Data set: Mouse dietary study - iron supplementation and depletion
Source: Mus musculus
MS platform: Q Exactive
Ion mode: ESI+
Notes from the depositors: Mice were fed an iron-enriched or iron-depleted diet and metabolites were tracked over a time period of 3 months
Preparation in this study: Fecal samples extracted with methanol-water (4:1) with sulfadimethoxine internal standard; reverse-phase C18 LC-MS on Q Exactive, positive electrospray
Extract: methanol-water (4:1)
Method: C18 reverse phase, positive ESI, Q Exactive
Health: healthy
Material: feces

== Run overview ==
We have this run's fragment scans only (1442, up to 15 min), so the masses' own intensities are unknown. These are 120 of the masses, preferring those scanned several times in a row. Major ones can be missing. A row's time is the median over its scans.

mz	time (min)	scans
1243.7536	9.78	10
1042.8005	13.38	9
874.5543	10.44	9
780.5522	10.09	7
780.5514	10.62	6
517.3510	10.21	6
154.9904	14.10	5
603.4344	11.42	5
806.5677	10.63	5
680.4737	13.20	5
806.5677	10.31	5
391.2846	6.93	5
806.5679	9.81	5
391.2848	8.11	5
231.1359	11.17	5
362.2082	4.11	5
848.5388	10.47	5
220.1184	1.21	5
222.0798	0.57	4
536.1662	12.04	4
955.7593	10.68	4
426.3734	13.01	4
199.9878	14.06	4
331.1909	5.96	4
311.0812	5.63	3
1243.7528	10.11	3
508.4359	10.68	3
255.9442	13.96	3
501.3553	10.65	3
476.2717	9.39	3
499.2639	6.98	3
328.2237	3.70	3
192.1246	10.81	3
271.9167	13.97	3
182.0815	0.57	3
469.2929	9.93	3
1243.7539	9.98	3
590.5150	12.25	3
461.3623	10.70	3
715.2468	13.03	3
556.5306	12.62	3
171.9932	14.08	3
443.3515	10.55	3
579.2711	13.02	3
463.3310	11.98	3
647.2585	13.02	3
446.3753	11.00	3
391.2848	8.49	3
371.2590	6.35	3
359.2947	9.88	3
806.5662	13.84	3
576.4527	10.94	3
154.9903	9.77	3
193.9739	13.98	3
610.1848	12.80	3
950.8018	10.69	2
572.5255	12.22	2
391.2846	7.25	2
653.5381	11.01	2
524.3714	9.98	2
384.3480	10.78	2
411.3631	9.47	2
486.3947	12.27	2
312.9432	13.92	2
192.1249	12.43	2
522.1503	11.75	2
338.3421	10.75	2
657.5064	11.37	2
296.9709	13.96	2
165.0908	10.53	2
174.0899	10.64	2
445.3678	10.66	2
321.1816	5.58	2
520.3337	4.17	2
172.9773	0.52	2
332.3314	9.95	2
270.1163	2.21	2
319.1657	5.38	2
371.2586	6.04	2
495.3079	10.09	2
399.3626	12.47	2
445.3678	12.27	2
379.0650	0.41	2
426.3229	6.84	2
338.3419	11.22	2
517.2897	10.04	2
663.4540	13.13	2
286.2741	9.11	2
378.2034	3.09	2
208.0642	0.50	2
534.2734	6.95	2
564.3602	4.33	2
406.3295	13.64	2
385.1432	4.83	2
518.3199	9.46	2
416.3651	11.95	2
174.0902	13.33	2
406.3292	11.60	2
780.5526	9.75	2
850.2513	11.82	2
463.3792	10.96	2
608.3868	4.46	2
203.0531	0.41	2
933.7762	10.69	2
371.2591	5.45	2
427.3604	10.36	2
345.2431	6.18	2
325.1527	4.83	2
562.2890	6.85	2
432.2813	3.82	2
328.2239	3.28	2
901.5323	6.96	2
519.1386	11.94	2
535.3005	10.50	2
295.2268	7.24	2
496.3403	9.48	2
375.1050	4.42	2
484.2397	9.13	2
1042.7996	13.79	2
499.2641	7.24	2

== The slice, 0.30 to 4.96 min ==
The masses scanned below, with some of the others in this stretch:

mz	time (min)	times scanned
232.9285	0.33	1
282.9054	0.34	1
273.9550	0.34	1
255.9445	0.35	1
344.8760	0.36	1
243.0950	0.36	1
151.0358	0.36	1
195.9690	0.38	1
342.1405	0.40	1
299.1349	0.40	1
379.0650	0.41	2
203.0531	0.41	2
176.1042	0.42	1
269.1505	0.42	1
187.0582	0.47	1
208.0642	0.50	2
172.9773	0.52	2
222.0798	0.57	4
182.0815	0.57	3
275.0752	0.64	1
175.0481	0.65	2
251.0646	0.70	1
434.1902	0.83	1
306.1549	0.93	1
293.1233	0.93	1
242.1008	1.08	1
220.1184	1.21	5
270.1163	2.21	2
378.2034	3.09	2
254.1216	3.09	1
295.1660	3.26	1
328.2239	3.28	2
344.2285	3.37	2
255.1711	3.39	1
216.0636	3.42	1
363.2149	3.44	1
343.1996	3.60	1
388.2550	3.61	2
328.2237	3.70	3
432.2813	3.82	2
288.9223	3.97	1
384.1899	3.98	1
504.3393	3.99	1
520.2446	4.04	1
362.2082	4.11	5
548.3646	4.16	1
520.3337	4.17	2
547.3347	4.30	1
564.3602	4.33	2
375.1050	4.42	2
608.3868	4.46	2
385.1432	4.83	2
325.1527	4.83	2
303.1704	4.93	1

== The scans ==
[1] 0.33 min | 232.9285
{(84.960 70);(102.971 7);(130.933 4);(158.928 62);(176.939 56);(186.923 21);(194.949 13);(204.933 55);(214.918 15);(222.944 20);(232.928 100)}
Reads as inorganic or metal-containing ion.

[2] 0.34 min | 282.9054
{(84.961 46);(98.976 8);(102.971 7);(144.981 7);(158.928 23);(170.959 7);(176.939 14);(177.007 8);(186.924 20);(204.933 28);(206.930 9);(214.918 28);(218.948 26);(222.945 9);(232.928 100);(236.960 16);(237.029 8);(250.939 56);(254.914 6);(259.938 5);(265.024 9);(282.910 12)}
Reads as inorganic or metal-containing ion.

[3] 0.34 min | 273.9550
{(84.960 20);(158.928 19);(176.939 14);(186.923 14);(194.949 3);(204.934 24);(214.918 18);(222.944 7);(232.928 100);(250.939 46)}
Reads as inorganic or metal-containing ion.

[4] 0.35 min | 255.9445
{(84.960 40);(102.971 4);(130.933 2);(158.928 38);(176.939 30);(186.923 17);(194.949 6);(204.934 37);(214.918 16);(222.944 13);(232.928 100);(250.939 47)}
Reads as inorganic or metal-containing ion.

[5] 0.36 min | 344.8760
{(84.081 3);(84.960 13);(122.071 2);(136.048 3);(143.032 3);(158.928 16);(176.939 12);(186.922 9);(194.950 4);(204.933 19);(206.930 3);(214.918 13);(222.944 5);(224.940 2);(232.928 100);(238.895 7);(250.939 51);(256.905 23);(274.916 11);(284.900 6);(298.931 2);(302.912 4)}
Reads as inorganic or metal-containing ion.

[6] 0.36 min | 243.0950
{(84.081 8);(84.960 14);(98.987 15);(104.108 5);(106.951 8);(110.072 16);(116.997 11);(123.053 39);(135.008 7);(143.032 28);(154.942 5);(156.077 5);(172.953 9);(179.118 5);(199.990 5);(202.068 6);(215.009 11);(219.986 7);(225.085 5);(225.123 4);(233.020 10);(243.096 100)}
[M+Na]+ of C8H16N2O5; a weak lead is 2-acetamido-2-deoxy-beta-d-glucosylamine, CC(=O)NC1C(N)OC(CO)C(O)C1O or something close to it.

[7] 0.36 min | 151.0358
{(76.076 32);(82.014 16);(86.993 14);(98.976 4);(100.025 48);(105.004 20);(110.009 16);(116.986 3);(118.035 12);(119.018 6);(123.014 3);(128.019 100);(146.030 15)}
Reads as magnesium adduct ion (MgC5H7N2O2+).

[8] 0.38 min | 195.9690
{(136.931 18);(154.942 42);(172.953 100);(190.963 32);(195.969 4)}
Reads as inorganic or metal-containing ion.

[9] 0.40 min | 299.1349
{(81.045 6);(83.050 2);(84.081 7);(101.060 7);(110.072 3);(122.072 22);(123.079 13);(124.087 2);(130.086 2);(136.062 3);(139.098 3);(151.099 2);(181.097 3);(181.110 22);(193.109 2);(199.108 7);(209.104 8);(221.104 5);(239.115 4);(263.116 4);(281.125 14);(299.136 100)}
Formula candidates: C12H19N4O5+ 0.85. Top candidate: [M+H]+ of C12H18N4O5. Assuming C12H19N4O5+: assigned product ions: 281.125 C12H17N4O4+, 239.115 C10H15N4O3+, 221.104 C10H13N4O2+, 209.104 C9H13N4O2+, 199.108 C9H15N2O3+, 193.109 C9H13N4O+, 181.110 C8H13N4O+, 181.097 C9H13N2O2+, 151.099 C7H11N4+, 139.098 C6H11N4+, 136.062 C4H10NO4+, 130.086 C6H12NO2+, 124.087 C6H10N3+, 122.072 C6H8N3+, 110.072 C5H8N3+, 101.060 C5H9O2+, 84.081 C5H10N+, 83.050 C5H7O+, 81.045 C4H5N2+. Mass differences fit H2O to 281.125, C2H4O2 to 239.115.

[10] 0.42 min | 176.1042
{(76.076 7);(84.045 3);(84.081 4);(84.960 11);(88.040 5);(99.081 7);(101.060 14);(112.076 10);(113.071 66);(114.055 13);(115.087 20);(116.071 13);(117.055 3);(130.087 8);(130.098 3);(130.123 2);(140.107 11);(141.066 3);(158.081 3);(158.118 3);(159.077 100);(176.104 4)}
By mass alone: 159.077 C6H11N2O3+, 130.087 C6H12NO2+, 116.071 C5H10NO2+, 115.087 C5H11N2O+, 114.055 C5H8NO2+, 113.071 C5H9N2O+, 112.076 C6H10NO+, 101.060 C5H9O2+, 99.081 C6H11O+, 88.040 C3H6NO2+, 76.076 C3H10NO+.

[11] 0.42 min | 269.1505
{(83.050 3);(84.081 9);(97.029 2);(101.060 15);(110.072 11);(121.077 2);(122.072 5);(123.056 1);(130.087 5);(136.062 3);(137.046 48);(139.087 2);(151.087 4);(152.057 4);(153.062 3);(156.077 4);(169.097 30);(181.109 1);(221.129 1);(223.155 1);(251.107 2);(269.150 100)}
By mass alone: 130.087 C6H12NO2+, 122.072 C6H8N3+, 110.072 C5H8N3+, 101.060 C5H9O2+, 84.081 C5H10N+, 83.050 C5H7O+.

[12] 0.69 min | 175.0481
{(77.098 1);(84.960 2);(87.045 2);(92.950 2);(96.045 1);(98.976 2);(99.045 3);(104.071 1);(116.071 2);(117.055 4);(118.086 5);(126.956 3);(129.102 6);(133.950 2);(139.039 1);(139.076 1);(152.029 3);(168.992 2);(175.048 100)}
The ion is C7H8N2NaO2+. This ion alone may not settle the call.

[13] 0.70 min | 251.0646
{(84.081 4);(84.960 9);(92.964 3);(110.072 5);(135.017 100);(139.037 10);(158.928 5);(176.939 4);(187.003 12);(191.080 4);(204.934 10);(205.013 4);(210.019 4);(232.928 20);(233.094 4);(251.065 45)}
[M+Na]+ of C9H12N2O5; best candidate, uncertain: deoxyuridine, O=c1ccn(C2CC(O)C(CO)O2)c(=O)[nH]1. Likely class: Pyrimidine nucleosides.
Assigned peaks:
  251.065 = C9H12N2NaO5+ precursor
  139.037 = C5H8NaO3+ loss of C4H4N2O2
  135.017 = C4H4N2NaO2+ loss of C5H8O3
Possible structures for C9H12N2O5 [M+Na]+ (probability):
  52% deoxyuridine, O=c1ccn(C2CC(O)C(CO)O2)c(=O)[nH]1
  48% not listed

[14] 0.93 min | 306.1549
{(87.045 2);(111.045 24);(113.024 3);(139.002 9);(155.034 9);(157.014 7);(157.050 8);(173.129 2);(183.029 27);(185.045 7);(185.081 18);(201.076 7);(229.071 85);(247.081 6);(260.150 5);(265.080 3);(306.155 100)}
Tentative composition C13H24NO7+.
Assigned peaks:
  306.155 = C13H24NO7+ precursor
  260.150 = C12H22NO5+ loss of CH2O2
  247.081 = C10H15O7+ loss of C3H9N
  229.071 = C10H13O6+
  201.076 = C9H13O5+ loss of C4H11NO2
  185.081 = C9H13O4+ loss of C4H11NO3
  157.050 = C7H9O4+ loss of C6H15NO3
  157.014 = C6H5O5+
  155.034 = C7H7O4+
  111.045 = C6H7O2+ loss of C7H17NO5

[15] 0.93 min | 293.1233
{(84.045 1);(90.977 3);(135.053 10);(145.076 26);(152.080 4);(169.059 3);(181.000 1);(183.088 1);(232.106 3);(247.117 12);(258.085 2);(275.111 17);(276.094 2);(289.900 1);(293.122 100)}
Likely formula C11H18N4O4 ([M+Na]+, ion C11H18N4NaO4+). This scan alone may not settle the call.
Assigned peaks:
  293.122 = C11H18N4NaO4+ precursor
  247.117 = C10H16N4NaO2+ loss of CH2O2
  232.106 = C10H15N3NaO2+ loss of CH3NO2
  169.059 = C5H10N2NaO3+ loss of C6H8N2O
  152.080 = C5H11N3NaO+ loss of C6H7NO3
  145.076 = C9H9N2+
  135.053 = C5H8N2NaO+ loss of C6H10N2O3

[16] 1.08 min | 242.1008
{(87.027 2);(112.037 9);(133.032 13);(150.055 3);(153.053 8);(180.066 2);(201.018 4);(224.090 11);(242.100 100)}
Tentative composition C9H17NNaO5+.
Assigned peaks:
  242.100 = C9H17NNaO5+ precursor
  224.090 = C9H15NNaO4+ loss of H2O
  153.053 = C6H10NaO3+ loss of C3H7NO2
  150.055 = C8H8NO2+
  112.037 = C3H7NNaO2+ loss of C6H10O3

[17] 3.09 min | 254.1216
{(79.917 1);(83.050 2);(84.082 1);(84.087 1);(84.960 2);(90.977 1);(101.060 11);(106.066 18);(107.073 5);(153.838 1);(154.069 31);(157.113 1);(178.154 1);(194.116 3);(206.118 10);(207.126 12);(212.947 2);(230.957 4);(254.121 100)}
Formula candidates: C13H20NO2S+ 0.70. Top candidate: [M+H]+ of C13H19NO2S. Assuming C13H20NO2S+: fragments: 206.118 C12H16NO2+, 154.069 C8H12NS+, 106.066 C7H8N+, 101.060 C5H9O2+, 83.050 C5H7O+. Mass differences fit CH4S to 206.118.

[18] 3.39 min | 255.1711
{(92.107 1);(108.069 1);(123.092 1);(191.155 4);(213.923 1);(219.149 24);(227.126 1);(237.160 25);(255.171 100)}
Likely formula C13H22N2O3 ([M+H]+, ion C13H23N2O3+).
Assigned peaks:
  255.171 = C13H23N2O3+ precursor
  237.160 = C13H21N2O2+ loss of H2O
  219.149 = C13H19N2O+ loss of 2 H2O
  191.155 = C12H19N2+ loss of CH2O2 + H2O
Possible structures for C13H22N2O3 [M+H]+ (probability):
  11% O=C(O)CCCCCCCCC(O)c1cnc[nH]1 (in silico)
  89% not listed

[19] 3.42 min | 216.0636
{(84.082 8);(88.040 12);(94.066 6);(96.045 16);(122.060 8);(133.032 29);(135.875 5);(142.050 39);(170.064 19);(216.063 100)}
By mass alone: 142.050 C6H8NO3+, 96.045 C5H6NO+, 94.066 C6H8N+, 88.040 C3H6NO2+.

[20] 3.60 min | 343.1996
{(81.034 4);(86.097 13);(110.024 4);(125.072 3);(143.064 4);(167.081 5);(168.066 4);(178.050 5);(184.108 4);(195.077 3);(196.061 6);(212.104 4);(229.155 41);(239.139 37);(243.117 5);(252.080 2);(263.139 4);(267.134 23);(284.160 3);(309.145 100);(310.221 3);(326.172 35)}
Tentative composition C15H27N4O5+.
Assigned peaks:
  326.172 = C15H24N3O5+ loss of NH3
  267.134 = C13H19N2O4+ loss of C2H8N2O
  239.139 = C12H19N2O3+ loss of C3H8N2O2
  229.155 = C11H21N2O3+ loss of C4H6N2O2
  196.061 = C9H10NO4+ loss of C6H17N3O
  184.108 = C8H14N3O2+ loss of C7H13NO3
  178.050 = C9H8NO3+
  168.066 = C8H10NO3+ loss of C7H17N3O2
  167.081 = C8H11N2O2+ loss of C7H16N2O3
  86.097 = C5H12N+
  81.034 = C5H5O+

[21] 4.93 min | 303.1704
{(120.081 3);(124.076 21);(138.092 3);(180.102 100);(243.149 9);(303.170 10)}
Tentative composition C17H23N2O3+.
Assigned peaks:
  303.170 = C17H23N2O3+ precursor
  243.149 = C15H19N2O+ loss of C2H4O2
  180.102 = C10H14NO2+ loss of C7H9NO
  124.076 = C7H10NO+ loss of C10H13NO2

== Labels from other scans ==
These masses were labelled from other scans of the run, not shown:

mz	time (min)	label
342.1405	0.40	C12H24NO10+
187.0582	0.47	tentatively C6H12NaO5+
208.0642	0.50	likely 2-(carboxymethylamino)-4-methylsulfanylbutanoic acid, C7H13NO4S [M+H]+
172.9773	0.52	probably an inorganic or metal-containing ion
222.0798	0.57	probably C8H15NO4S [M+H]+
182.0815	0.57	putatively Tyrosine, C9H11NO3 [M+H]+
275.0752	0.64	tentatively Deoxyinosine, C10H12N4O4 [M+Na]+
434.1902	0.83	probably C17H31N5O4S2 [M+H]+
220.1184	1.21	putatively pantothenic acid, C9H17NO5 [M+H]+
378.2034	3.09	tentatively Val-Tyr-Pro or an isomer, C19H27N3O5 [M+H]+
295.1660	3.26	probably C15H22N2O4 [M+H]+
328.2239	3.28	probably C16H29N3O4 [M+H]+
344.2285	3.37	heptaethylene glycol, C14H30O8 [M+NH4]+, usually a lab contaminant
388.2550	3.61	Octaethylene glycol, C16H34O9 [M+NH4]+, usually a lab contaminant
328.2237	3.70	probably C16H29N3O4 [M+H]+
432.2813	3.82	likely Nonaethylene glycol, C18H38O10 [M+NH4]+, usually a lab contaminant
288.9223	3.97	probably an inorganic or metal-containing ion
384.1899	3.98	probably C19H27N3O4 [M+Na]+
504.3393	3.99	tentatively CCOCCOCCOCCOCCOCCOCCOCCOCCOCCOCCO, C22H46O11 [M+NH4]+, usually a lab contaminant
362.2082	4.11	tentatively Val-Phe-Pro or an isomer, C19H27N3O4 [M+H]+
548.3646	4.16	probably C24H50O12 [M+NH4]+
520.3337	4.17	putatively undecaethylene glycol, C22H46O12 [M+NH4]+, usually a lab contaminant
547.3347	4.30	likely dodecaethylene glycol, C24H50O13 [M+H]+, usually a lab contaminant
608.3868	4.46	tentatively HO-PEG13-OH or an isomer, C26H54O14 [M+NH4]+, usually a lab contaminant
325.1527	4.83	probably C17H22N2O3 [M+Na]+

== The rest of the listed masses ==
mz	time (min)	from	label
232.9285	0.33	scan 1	probably an inorganic or metal-containing ion
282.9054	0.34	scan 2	probably an inorganic or metal-containing ion
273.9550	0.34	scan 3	probably an inorganic or metal-containing ion
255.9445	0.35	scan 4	probably an inorganic or metal-containing ion
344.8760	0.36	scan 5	probably an inorganic or metal-containing ion
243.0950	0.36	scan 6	tentatively 2-acetamido-2-deoxy-beta-d-glucosylamine or an isomer, C8H16N2O5 [M+Na]+
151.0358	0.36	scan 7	probably a magnesium adduct ion
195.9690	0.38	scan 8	probably an inorganic or metal-containing ion
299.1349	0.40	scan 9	no label
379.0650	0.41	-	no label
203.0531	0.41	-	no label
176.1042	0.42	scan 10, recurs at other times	no label (perhaps background, or a peak's tail)
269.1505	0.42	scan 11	no label
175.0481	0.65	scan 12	probably C7H8N2NaO2+
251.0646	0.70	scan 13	tentatively deoxyuridine, C9H12N2O5 [M+Na]+
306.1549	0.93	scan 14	tentatively C13H24NO7+
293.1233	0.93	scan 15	probably C11H18N4O4 [M+Na]+
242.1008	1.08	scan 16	tentatively C9H17NNaO5+
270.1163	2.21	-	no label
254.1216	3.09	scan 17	no label
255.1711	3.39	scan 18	probably C13H22N2O3 [M+H]+
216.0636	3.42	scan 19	no label
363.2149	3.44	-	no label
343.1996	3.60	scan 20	tentatively C15H27N4O5+
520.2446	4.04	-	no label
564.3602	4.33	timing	probably [M+NH4]+ of the molecule that gives 547.3347 (likely dodecaethylene glycol), usually a lab contaminant
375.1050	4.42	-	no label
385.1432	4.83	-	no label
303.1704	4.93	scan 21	tentatively C17H23N2O3+

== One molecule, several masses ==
- At 4.30 min, 2 masses probably come from one molecule, likely dodecaethylene glycol (C24H50O13), usually a lab contaminant: 547.3347 [M+H]+ and 564.3602 [M+NH4]+.